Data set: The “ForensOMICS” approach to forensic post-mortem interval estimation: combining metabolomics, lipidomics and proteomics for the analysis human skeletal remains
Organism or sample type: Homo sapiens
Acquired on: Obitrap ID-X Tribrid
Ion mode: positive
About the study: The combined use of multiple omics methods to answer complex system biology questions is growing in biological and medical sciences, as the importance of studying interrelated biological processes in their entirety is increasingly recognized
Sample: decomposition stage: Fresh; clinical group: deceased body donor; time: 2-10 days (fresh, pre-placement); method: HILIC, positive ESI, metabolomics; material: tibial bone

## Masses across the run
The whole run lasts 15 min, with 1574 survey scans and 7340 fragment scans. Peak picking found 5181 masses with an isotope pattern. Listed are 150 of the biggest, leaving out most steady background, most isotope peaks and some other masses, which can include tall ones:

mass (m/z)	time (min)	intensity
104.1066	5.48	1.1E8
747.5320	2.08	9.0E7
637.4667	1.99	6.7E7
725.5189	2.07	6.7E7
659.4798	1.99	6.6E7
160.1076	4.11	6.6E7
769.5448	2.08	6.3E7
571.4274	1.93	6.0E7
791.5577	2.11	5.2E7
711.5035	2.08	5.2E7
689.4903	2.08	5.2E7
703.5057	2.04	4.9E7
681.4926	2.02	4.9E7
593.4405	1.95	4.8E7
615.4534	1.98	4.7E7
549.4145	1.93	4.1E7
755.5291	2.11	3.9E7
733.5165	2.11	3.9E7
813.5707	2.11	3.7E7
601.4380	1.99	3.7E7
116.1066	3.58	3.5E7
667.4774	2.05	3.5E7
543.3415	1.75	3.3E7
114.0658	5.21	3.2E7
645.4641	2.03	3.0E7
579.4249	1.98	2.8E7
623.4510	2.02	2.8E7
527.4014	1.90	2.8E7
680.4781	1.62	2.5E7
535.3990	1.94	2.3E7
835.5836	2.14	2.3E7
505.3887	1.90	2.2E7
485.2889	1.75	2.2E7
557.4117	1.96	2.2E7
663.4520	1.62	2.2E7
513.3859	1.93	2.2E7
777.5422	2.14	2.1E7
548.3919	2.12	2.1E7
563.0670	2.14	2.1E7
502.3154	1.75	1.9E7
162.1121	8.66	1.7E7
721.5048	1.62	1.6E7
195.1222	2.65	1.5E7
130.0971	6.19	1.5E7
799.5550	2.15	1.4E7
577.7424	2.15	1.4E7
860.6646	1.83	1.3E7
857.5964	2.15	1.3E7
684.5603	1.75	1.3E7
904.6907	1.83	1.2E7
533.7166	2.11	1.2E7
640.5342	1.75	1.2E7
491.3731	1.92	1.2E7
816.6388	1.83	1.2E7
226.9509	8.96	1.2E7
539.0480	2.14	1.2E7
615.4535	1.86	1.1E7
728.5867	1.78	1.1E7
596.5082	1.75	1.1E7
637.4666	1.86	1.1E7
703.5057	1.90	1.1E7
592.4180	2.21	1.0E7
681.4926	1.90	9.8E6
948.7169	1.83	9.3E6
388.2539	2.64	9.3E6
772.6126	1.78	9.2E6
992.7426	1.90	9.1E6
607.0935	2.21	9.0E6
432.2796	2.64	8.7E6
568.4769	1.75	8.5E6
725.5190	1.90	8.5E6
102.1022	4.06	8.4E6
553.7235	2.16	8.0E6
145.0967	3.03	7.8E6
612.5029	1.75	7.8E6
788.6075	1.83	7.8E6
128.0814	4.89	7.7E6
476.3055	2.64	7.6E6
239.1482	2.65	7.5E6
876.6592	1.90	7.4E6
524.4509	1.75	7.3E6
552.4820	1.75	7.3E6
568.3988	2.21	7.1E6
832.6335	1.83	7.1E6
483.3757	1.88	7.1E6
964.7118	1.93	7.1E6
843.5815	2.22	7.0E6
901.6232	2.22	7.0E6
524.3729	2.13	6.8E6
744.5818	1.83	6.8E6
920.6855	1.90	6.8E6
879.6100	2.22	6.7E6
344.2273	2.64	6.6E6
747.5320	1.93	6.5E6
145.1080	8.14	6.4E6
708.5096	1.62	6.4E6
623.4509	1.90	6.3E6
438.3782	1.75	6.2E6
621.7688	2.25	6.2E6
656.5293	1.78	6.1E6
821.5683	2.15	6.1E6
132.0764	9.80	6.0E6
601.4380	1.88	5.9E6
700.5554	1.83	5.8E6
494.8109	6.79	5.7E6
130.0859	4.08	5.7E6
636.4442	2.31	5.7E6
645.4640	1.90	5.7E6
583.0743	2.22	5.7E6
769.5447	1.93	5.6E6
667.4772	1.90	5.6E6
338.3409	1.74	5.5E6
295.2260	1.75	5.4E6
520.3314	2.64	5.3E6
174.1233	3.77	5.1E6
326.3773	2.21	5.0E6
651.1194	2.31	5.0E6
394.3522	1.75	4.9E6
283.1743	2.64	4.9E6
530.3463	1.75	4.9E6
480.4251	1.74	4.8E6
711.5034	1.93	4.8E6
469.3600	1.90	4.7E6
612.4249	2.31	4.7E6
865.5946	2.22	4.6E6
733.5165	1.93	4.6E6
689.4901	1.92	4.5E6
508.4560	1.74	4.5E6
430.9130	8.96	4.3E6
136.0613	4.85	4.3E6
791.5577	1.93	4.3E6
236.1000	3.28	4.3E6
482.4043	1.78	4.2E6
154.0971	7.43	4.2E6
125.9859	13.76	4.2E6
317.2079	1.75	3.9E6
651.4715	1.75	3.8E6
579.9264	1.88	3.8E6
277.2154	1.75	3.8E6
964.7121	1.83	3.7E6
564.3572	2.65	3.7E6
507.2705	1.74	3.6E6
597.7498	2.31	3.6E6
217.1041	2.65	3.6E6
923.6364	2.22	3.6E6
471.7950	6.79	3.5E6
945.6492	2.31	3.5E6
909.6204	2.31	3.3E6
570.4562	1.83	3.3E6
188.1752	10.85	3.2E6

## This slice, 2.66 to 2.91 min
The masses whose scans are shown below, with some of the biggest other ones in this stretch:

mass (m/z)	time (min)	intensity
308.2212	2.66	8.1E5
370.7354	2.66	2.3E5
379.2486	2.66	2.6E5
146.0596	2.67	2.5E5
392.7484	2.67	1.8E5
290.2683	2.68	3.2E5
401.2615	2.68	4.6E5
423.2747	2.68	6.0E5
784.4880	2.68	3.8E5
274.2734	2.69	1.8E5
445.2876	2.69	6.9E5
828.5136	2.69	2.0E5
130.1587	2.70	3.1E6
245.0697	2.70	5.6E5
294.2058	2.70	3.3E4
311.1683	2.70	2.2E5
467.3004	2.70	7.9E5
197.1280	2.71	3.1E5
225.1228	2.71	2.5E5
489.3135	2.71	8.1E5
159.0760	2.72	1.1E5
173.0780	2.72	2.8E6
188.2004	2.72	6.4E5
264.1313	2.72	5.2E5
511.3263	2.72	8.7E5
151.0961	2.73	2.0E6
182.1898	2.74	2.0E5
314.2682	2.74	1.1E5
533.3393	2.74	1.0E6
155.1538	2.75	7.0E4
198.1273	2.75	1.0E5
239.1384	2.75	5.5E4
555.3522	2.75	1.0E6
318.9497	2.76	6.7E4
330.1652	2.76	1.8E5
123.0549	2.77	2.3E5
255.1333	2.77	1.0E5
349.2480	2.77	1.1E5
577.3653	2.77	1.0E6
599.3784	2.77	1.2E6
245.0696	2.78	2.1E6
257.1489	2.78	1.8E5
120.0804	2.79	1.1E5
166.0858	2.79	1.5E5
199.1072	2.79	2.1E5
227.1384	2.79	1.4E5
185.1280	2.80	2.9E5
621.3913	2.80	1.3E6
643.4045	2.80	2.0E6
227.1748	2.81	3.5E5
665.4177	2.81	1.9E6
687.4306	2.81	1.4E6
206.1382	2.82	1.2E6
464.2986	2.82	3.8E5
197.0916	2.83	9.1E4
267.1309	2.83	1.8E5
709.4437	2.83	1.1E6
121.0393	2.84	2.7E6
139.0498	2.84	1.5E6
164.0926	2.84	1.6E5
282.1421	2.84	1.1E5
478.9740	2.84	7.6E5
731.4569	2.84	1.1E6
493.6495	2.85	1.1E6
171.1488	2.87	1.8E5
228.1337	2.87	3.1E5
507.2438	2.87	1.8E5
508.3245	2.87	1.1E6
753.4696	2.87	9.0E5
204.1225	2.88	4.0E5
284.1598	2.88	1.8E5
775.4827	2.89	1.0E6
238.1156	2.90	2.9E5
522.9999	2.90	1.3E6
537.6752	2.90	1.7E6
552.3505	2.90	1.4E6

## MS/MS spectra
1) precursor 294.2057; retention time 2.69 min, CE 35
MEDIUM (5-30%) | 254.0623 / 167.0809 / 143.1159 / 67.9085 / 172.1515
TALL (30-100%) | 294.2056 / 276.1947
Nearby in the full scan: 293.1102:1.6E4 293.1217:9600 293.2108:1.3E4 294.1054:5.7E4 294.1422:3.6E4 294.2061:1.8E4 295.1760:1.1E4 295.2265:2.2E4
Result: Tentative composition C17H28NO3+. The spectrum may be mixed.

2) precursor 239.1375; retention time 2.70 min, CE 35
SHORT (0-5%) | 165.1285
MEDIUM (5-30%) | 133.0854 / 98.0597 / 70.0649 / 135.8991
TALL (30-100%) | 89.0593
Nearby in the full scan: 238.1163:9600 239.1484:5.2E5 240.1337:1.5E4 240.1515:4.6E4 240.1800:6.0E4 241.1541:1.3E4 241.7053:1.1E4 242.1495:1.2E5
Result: Ion C12H19N2O3+, likely [M+H]+ of C12H18N2O3; structure open. This scan alone may not settle the call. Confidence 0.70. The spectrum may be mixed.
Peaks:
70.0649 C4H8N+
98.0597 C5H8NO+
Candidates for C12H18N2O3 [M+H]+, with the chance of each:
Secobarbital, C=CCC1(C(C)CCC)C(O)=NC(=O)N=C1O, p=11%
other, p=89%

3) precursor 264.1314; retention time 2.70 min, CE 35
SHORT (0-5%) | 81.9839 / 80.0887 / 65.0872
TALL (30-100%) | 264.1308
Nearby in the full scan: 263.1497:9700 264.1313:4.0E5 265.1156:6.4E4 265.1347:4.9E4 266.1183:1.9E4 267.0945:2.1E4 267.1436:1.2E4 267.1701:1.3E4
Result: Composition C11H19N3NaO3+; not identified further. Another ion of the same compound would help confirm this.

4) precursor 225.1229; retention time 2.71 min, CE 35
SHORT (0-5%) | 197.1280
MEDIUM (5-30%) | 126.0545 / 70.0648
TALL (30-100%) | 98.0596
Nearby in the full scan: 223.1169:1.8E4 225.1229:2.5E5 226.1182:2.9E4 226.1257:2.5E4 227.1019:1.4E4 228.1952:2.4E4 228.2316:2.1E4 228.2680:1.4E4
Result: Composition C11H17N2O3+; not identified further. Confidence 0.99.
Peaks:
70.0648 C4H8N+
98.0596 C5H8NO+
126.0545 C6H8NO2+ (loss of C5H9NO)
197.1280 C10H17N2O2+ (loss of CO)
Candidates, with the chance of each:
O=CC1CCCN1C(=O)C1CCCN1C=O as [M+H]+, p=27%
CC(C)C(NC(=O)C1CCCN1C=O)C(=O)O as [M+H-H2O]+ (in silico), p=4%
other, p=69%

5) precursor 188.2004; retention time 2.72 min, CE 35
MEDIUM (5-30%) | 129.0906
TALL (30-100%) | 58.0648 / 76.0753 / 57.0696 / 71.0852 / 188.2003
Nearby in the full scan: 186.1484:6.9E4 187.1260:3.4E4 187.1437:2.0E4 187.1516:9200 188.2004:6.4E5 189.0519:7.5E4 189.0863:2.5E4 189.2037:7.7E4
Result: Ion C11H26NO+, likely [M+H]+ of C11H25NO; structure open. Confidence 1.00. Likely class: Organonitrogen compounds.
Peaks:
57.0696 C4H9+
58.0648 C3H8N+
71.0852 C5H11+
76.0753 C3H10NO+
188.2003 C11H26NO+ (precursor)

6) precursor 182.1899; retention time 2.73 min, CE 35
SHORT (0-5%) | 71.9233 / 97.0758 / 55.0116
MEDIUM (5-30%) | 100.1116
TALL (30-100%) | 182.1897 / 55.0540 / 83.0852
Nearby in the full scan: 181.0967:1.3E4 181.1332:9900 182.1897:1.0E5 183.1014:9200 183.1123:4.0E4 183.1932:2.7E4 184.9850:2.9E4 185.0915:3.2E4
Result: Composition C12H24N+; not identified further. Confidence 1.00. Likely class: Organonitrogen compounds.
Peaks:
55.0540 C4H7+
83.0852 C6H11+ (loss of C6H13N)
100.1116 C6H14N+ (loss of C6H10)
182.1897 C12H24N+ (precursor)

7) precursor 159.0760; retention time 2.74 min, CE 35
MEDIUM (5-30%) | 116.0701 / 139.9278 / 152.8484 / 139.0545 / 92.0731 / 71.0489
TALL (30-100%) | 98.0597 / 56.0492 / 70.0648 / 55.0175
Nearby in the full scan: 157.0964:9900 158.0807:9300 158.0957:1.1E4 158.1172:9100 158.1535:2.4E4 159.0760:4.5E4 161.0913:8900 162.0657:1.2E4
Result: Ion C6H11N2O3+, likely [M+H]+ of C6H10N2O3; structure open. Confidence 0.84.
Peaks:
55.0175 C3H3O+
56.0492 C3H6N+
70.0648 C4H8N+ (loss of C2H3NO3)
71.0489 C4H7O+ (loss of C2H4N2O2)
98.0597 C5H8NO+ (loss of CH3NO2)
116.0701 C5H10NO2+ (loss of HNCO)

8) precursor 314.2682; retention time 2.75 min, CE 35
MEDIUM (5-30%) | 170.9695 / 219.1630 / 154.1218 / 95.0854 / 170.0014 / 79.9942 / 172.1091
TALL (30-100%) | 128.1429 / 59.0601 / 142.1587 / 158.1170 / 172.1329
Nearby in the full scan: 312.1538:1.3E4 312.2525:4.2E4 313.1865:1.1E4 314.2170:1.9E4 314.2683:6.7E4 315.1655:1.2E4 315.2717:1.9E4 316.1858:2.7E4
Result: Composition C18H36NO3+; not identified further. Confidence 0.95.
Peaks:
95.0854 C7H11+
128.1429 C8H18N+
142.1587 C9H20N+
154.1218 C9H16NO+
158.1170 C8H16NO2+
172.1329 C9H18NO2+

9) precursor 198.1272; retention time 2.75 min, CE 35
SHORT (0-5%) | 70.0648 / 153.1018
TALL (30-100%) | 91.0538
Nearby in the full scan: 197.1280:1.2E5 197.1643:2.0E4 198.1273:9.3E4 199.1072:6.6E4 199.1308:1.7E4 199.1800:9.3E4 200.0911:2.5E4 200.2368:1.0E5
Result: Composition C14H16N+; not identified further. Confidence 1.00.
Peaks:
91.0538 C7H7+

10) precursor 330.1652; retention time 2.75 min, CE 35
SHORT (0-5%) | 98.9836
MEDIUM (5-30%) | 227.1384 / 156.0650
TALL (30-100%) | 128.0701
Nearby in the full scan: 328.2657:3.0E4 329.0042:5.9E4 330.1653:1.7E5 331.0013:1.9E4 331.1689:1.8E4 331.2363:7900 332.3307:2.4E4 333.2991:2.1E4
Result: Ion C14H24N3O6+, likely [M+H]+ of C14H23N3O6; structure open. Confidence 0.96.
Peaks:
128.0701 C6H10NO2+
156.0650 C7H10NO3+
227.1384 C11H19N2O3+

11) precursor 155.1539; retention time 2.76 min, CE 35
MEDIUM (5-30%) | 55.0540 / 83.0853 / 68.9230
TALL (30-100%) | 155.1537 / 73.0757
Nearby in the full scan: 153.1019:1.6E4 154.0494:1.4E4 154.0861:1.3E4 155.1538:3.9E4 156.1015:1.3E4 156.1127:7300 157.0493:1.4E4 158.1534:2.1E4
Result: Composition C9H19N2+; not identified further. Confidence 0.99. Likely class: Organonitrogen compounds.
Peaks:
55.0540 C4H7+
73.0757 C3H9N2+ (loss of C6H10)
83.0853 C6H11+ (loss of C3H8N2)
155.1537 C9H19N2+ (precursor)

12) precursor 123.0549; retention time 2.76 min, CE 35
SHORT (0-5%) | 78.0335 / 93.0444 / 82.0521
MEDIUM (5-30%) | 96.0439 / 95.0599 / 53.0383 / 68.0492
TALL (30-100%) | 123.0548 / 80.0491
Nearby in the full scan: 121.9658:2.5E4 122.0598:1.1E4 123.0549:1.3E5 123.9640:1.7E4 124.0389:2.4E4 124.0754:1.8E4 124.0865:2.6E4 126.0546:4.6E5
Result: Nicotinamide, C6H6N2O, [M+H]+, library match (level 2). SMILES NC(=O)c1cccnc1 No standard was run, so an isomer is possible.
Peaks:
53.0383 C4H5+ (loss of C2H2N2O)
68.0492 C4H6N+ (loss of C2HNO)
78.0335 C5H4N+ (loss of CH3NO)
80.0491 C5H6N+ (loss of HNCO)
96.0439 C5H6NO+ (loss of HCN)
123.0548 C6H7N2O+ (precursor)

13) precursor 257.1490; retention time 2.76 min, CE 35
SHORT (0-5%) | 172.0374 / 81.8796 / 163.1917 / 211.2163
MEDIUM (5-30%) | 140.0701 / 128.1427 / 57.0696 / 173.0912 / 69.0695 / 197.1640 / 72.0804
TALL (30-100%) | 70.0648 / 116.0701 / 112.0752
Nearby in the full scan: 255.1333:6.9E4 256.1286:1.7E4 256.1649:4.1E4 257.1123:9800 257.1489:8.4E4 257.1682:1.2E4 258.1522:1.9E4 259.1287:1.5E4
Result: Ion C12H21N2O4+, likely [M+H]+ of C12H20N2O4; structure open. Confidence 0.98.
Peaks:
57.0696 C4H9+
69.0695 C5H9+
70.0648 C4H8N+
72.0804 C4H10N+
112.0752 C6H10NO+
116.0701 C5H10NO2+
128.1427 C8H18N+
140.0701 C7H10NO2+
173.0912 C7H13N2O3+ (loss of C5H8O)
Candidates for C12H20N2O4 [M+H]+, with the chance of each:
CC(C)CC(=O)NCC(=O)N1CCCC1C(=O)O (in silico), p=7%
CCCCC(=O)NCC(=O)N1CCCC1C(=O)O (in silico), p=3%
other, p=90%

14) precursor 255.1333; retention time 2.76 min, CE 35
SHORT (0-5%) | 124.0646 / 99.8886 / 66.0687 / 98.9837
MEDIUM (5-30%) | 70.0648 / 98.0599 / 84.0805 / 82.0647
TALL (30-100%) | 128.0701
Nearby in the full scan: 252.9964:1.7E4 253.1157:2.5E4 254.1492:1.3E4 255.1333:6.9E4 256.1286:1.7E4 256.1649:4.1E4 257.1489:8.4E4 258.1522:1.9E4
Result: Composition C12H19N2O4+; not identified further. Confidence 0.99.
Peaks:
70.0648 C4H8N+
82.0647 C5H8N+
84.0805 C5H10N+
98.0599 C5H8NO+
128.0701 C6H10NO2+

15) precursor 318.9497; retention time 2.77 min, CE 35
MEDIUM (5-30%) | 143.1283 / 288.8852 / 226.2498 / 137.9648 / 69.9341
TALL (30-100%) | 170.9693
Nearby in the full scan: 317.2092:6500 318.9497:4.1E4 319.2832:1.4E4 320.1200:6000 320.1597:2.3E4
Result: Likely inorganic or metal-containing ion. Confidence 0.65.

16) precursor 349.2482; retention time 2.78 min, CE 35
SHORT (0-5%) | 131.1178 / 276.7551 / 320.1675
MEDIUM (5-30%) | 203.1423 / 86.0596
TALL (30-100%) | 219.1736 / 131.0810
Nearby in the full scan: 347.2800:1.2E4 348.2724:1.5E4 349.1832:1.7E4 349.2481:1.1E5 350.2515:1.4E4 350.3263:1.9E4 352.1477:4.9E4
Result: Tentative formulas, best first: C20H33N2O3+, score 0.78. The first would be C20H32N2O3 as [M+H]+. Assuming C20H33N2O3+: assigned ions: 219.1736 C15H23O+, 203.1423 C14H19O+, 131.0810 C5H11N2O2+, 86.0596 C4H8NO+.

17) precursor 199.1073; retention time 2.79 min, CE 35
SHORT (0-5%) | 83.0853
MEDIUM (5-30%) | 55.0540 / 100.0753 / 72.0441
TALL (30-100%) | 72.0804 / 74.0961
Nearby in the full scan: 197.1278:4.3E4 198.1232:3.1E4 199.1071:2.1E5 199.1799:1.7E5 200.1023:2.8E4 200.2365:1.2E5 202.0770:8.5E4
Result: Composition C9H15N2O3+; not identified further. Confidence 1.00.
Peaks:
55.0540 C4H7+
72.0441 C3H6NO+
72.0804 C4H10N+
74.0961 C4H12N+
100.0753 C5H10NO+ (loss of C4H5NO2)

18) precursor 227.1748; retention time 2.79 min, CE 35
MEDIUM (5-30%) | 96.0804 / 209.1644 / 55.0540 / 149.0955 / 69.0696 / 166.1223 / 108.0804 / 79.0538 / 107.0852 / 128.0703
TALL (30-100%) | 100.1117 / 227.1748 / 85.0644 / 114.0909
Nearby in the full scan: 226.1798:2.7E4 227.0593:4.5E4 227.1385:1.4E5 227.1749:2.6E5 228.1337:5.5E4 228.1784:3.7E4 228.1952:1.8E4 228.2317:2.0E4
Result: Composition C12H23N2O2+; not identified further. Confidence 0.99.
Peaks:
55.0540 C4H7+
69.0696 C5H9+
79.0538 C6H7+
85.0644 C5H9O+
96.0804 C6H10N+
100.1117 C6H14N+
107.0852 C8H11+
108.0804 C7H10N+
114.0909 C6H12NO+
128.0703 C6H10NO2+ (loss of C6H13N)
149.0955 C10H13O+
166.1223 C10H16NO+ (loss of C2H7NO)
209.1644 C12H21N2O+ (loss of H2O)
227.1748 C12H23N2O2+ (precursor)

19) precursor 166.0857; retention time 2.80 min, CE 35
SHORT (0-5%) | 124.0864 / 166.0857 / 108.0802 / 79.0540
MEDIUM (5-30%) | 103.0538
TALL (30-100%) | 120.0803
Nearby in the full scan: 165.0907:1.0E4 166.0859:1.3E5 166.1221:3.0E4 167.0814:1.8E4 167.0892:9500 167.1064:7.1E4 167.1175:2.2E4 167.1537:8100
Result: C9H11NO2, seen as [M+H]+. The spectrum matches Phenylalanine, NC(Cc1ccccc1)C(=O)O (MSI level 2).
Peaks:
79.0540 C6H7+ (*c1ccccc1)
103.0538 C8H7+ (loss of CH5NO2)
120.0803 C8H10N+ phenylalanine immonium
166.0857 C9H12NO2+ (precursor)

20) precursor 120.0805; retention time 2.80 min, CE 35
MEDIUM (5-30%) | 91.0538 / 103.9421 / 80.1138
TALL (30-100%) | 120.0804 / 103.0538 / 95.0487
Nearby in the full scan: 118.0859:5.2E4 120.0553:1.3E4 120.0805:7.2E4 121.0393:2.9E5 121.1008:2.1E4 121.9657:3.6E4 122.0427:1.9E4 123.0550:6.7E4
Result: Appears at about the same time as scan 19, which has this ion among its fragments, so it may be a piece formed before the scan. Without that clue: Composition C8H10N+; not identified further. May be an in-source fragment. Confidence 1.00.
Peaks:
91.0538 C7H7+ (loss of CH3N)
103.0538 C8H7+ (loss of NH3)
120.0804 C8H10N+ (precursor)

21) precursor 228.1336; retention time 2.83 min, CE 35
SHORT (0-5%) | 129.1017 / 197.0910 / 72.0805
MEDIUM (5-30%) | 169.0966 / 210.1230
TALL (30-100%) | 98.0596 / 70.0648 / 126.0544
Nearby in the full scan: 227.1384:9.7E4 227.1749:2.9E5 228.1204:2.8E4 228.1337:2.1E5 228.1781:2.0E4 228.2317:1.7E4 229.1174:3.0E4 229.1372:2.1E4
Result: Ion C10H18N3O3+, likely [M+H]+ of C10H17N3O3; structure open. Confidence 0.81. Likely class: Carboxylic acids and derivatives.
Peaks:
70.0648 C4H8N+
98.0596 C5H8NO+
126.0544 C6H8NO2+
129.1017 C6H13N2O+ (loss of C4H5NO2)
169.0966 C8H13N2O2+ (loss of C2H5NO)
197.0910 C9H13N2O3+ (loss of CH5N)
210.1230 C10H16N3O2+ (loss of H2O)
Candidates for C10H17N3O3 [M+H]+, with the chance of each:
CNC(=O)C(C)NC(=O)C1CCCN1C=O (in silico), p=20%
other, p=80%

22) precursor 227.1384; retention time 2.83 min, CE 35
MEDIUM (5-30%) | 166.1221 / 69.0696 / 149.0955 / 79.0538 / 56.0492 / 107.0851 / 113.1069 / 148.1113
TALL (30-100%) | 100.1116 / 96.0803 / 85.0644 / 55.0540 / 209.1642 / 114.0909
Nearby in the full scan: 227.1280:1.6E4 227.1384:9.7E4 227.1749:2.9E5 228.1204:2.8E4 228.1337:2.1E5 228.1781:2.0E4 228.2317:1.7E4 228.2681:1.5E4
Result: Ion C11H19N2O3+, likely [M+H]+ of C11H18N2O3; structure open. Confidence 0.98.
Peaks:
55.0540 C4H7+
56.0492 C3H6N+
69.0696 C5H9+
79.0538 C6H7+
85.0644 C5H9O+
96.0803 C6H10N+
100.1116 C6H14N+
107.0851 C8H11+
113.1069 C6H13N2+
114.0909 C6H12NO+
148.1113 C10H14N+ (loss of CH5NO3)
149.0955 C10H13O+ (loss of CH6N2O2)
166.1221 C10H16NO+ (loss of CH3NO2)

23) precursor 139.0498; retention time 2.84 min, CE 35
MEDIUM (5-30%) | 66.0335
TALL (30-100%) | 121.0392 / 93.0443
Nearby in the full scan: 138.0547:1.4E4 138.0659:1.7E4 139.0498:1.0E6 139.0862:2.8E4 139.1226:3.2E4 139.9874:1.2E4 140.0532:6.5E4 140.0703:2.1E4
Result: Likely Urocanic acid, O=C(O)C=Cc1cnc[nH]1 or a close isomer (C6H6N2O2, [M+H]+). Confidence 0.74.
Peaks:
66.0335 C4H4N+ (loss of C2H3NO2)
93.0443 C5H5N2+ (loss of CH2O2)
121.0392 C6H5N2O+ (loss of H2O)
Candidates for C6H6N2O2 [M+H]+, with the chance of each:
Urocanic acid, O=C(O)C=Cc1cnc[nH]1, p=20%
other, p=80%

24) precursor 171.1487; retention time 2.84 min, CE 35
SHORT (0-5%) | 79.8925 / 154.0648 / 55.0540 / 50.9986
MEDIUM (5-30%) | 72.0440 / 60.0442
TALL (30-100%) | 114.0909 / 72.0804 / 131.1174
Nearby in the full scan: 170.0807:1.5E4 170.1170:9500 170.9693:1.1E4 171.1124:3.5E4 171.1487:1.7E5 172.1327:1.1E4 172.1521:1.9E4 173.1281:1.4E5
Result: Ion C9H19N2O+, likely [M+H]+ of C9H18N2O; structure open. Confidence 0.85.
Peaks:
55.0540 C4H7+
60.0442 C2H6NO+
72.0440 C3H6NO+ (loss of C6H13N)
72.0804 C4H10N+ (loss of C5H9NO)
114.0909 C6H12NO+ (loss of C3H7N)
131.1174 C6H15N2O+ (loss of C3H4)

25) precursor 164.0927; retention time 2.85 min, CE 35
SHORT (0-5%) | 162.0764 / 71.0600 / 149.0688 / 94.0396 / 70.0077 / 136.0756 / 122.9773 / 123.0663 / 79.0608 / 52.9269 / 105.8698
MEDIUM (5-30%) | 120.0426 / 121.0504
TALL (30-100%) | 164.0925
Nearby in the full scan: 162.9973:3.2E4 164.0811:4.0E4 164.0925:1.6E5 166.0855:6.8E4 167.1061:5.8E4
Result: Composition C7H10N5+; not identified further. Confidence 1.00. Likely class: Imidazopyrimidines.
Peaks:
71.0600 C3H7N2+ (loss of C4H3N3)
94.0396 C4H4N3+ (loss of C3H6N2)
120.0426 C5H4N4+•
121.0504 C5H5N4+ (loss of C2H5N)
123.0663 C5H7N4+ (loss of C2H3N)
149.0688 C6H7N5+•
164.0925 C7H10N5+ (precursor)

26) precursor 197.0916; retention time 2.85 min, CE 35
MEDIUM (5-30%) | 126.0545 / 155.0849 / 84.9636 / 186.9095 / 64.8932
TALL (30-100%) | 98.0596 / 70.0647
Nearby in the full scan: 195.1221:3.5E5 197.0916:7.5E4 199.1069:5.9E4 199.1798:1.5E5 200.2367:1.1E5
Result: Composition C9H13N2O3+; not identified further. Confidence 0.99.
Peaks:
70.0647 C4H8N+
98.0596 C5H8NO+ (loss of C4H5NO2)
126.0545 C6H8NO2+ (loss of C3H5NO)
Candidates for C9H14N2O4 [M+H-H2O]+, with the chance of each:
2-[[2-(2-oxopyrrolidin-1-yl)acetyl]amino]propanoic acid, CC(NC(=O)CN1CCCC1=O)C(=O)O, p=23%
other, p=77%

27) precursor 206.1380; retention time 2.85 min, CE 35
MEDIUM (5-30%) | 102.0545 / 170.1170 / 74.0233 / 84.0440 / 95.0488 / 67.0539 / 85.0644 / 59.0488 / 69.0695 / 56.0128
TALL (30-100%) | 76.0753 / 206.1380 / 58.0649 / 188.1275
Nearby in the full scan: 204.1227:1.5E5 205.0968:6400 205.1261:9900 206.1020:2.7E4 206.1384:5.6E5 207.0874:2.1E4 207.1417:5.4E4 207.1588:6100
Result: Level 2: Dexpanthenol | C9H19NO4 | [M+H]+ | CC(C)(CO)C(O)C(=O)NCCCO.
Peaks:
56.0128 C2H2NO+
58.0649 C3H8N+
59.0488 C3H7O+
67.0539 C5H7+
69.0695 C5H9+
74.0233 C2H4NO2+
76.0753 C3H10NO+
84.0440 C4H6NO+
85.0644 C5H9O+
95.0488 C6H7O+
102.0545 C4H8NO2+ (*C(=O)NCCCO)
170.1170 C9H16NO2+ (loss of 2 H2O)
188.1275 C9H18NO3+ (loss of H2O)
206.1380 C9H20NO4+ (precursor)

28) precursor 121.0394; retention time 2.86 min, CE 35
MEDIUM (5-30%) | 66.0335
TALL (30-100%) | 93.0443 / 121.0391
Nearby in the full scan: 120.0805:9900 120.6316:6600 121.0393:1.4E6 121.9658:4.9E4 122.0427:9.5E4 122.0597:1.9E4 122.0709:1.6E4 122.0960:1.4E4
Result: Elutes with scan 23, and the two masses fit one molecule, C6H6N2O2, as [M+H]+ there and [M+H-H2O]+ here. So this ion is probably C6H5N2O+.
Peaks:
66.0335 C4H4N+ (loss of C2HNO)
93.0443 C5H5N2+ (loss of CO)
121.0391 C6H5N2O+ (precursor)

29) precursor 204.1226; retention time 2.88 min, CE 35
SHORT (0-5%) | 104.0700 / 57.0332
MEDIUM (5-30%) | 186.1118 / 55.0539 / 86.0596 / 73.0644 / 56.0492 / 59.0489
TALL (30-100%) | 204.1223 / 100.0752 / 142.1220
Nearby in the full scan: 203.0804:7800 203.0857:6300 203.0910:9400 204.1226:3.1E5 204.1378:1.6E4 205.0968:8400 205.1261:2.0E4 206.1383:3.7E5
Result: Composition C9H18NO4+; not identified further. Confidence 1.00.
Peaks:
55.0539 C4H7+
56.0492 C3H6N+
59.0489 C3H7O+
73.0644 C4H9O+
86.0596 C4H8NO+
100.0752 C5H10NO+
104.0700 C4H10NO2+
142.1220 C8H16NO+ (loss of CH2O3)
186.1118 C9H16NO3+ (loss of H2O)
204.1223 C9H18NO4+ (precursor)

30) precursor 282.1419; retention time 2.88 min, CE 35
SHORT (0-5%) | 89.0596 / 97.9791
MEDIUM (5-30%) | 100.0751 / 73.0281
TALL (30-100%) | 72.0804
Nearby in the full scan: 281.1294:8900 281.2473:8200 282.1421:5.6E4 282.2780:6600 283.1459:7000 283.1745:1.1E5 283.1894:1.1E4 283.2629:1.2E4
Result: Tentative formulas, best first: C11H21N3NaO4+, score 0.17.

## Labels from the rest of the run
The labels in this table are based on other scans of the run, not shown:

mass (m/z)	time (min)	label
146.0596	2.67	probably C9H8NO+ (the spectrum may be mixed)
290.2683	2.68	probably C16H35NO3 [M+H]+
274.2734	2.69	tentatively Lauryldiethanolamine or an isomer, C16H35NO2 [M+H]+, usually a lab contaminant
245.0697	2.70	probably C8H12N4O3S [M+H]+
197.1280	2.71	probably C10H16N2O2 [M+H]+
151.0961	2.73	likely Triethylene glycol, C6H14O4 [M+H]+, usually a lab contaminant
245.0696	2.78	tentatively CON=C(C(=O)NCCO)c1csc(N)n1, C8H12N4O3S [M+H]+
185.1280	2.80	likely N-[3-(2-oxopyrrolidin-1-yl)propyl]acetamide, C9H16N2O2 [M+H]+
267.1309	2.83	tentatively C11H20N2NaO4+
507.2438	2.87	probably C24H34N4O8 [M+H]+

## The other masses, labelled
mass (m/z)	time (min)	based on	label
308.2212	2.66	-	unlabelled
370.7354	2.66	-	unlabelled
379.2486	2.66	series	likely an ethoxylated polymer, one of a series 44.026 Da apart in neutral mass
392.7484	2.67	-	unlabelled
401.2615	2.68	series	likely an ethoxylated polymer, one of a series 44.026 Da apart in neutral mass
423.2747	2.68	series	likely an ethoxylated polymer, one of a series 44.026 Da apart in neutral mass
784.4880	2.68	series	likely an ethoxylated polymer, one of a series 44.026 Da apart in neutral mass
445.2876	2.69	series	likely an ethoxylated polymer, one of a series 44.026 Da apart in neutral mass
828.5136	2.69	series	likely an ethoxylated polymer, one of a series 44.026 Da apart in neutral mass
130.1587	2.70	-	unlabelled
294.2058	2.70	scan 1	tentatively C17H28NO3+ (the spectrum may be mixed)
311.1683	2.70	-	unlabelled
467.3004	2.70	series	likely an ethoxylated polymer, one of a series 44.026 Da apart in neutral mass
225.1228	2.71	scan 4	C11H17N2O3+
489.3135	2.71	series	likely an ethoxylated polymer, one of a series 44.026 Da apart in neutral mass
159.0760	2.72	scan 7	probably C6H10N2O3 [M+H]+
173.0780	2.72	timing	probably [M+Na]+ of the molecule that gives 151.0961 (likely Triethylene glycol), usually a lab contaminant
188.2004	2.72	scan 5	probably C11H25NO [M+H]+
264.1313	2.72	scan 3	probably C11H19N3NaO3+
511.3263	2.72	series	likely an ethoxylated polymer, one of a series 44.026 Da apart in neutral mass
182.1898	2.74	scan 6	C12H24N+
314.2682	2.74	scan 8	C18H36NO3+
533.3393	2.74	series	likely an ethoxylated polymer, one of a series 44.026 Da apart in neutral mass
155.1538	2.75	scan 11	C9H19N2+
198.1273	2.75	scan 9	C14H16N+
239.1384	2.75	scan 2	probably C12H18N2O3 [M+H]+ (the spectrum may be mixed)
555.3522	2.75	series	likely an ethoxylated polymer, one of a series 44.026 Da apart in neutral mass
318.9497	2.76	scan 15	probably an inorganic or metal-containing ion
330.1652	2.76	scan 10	probably C14H23N3O6 [M+H]+
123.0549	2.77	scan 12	putatively Nicotinamide, C6H6N2O [M+H]+
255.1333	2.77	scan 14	C12H19N2O4+
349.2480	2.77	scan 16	unlabelled
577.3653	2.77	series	likely an ethoxylated polymer, one of a series 44.026 Da apart in neutral mass
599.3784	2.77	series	likely an ethoxylated polymer, one of a series 44.026 Da apart in neutral mass
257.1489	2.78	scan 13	probably C12H20N2O4 [M+H]+
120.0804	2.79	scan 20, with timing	C8H10N+, probably an in-source fragment of the molecule that gives 166.0858 (putatively Phenylalanine)
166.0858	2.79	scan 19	putatively Phenylalanine, C9H11NO2 [M+H]+
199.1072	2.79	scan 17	C9H15N2O3+
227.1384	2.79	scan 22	probably C11H18N2O3 [M+H]+
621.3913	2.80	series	likely an ethoxylated polymer, one of a series 44.026 Da apart in neutral mass
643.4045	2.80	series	likely an ethoxylated polymer, one of a series 44.026 Da apart in neutral mass
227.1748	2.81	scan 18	C12H23N2O2+
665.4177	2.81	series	likely an ethoxylated polymer, one of a series 44.026 Da apart in neutral mass
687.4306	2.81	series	likely an ethoxylated polymer, one of a series 44.026 Da apart in neutral mass
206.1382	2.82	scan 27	putatively Dexpanthenol, C9H19NO4 [M+H]+
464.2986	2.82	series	likely an ethoxylated polymer, one of a series 44.026 Da apart in neutral mass
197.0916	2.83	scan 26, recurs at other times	C9H13N2O3+ (perhaps background, or a peak's tail)
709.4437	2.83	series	likely an ethoxylated polymer, one of a series 44.026 Da apart in neutral mass
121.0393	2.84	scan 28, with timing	probably [M+H-H2O]+ of the molecule that gives 139.0498 (likely Urocanic acid or an isomer)
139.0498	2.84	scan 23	likely Urocanic acid or an isomer, C6H6N2O2 [M+H]+
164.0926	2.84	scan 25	C7H10N5+
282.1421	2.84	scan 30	unlabelled
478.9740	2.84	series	likely an ethoxylated polymer, one of a series 44.026 Da apart in neutral mass
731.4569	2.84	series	likely an ethoxylated polymer, one of a series 44.026 Da apart in neutral mass
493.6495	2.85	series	likely an ethoxylated polymer, one of a series 44.026 Da apart in neutral mass
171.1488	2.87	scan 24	probably C9H18N2O [M+H]+
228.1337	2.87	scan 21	probably C10H17N3O3 [M+H]+
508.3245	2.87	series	likely an ethoxylated polymer, one of a series 44.026 Da apart in neutral mass
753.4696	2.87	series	likely an ethoxylated polymer, one of a series 44.026 Da apart in neutral mass
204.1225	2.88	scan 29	C9H18NO4+
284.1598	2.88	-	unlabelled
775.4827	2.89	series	likely an ethoxylated polymer, one of a series 44.026 Da apart in neutral mass
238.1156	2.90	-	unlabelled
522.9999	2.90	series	likely an ethoxylated polymer, one of a series 44.026 Da apart in neutral mass
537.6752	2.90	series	likely an ethoxylated polymer, one of a series 44.026 Da apart in neutral mass
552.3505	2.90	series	likely an ethoxylated polymer, one of a series 44.026 Da apart in neutral mass

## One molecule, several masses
- At 2.73 min, 2 masses probably come from one molecule, likely Triethylene glycol (C6H14O4), usually a lab contaminant: 151.0961 [M+H]+ and 173.0780 [M+Na]+.
- At 2.79 min, 2 masses probably come from one molecule, putatively Phenylalanine (C9H11NO2): 166.0858 [M+H]+ and 120.0804 fragment.
- At 2.84 min, 2 masses probably come from one molecule, likely Urocanic acid or an isomer (C6H6N2O2): 139.0498 [M+H]+ and 121.0393 [M+H-H2O]+.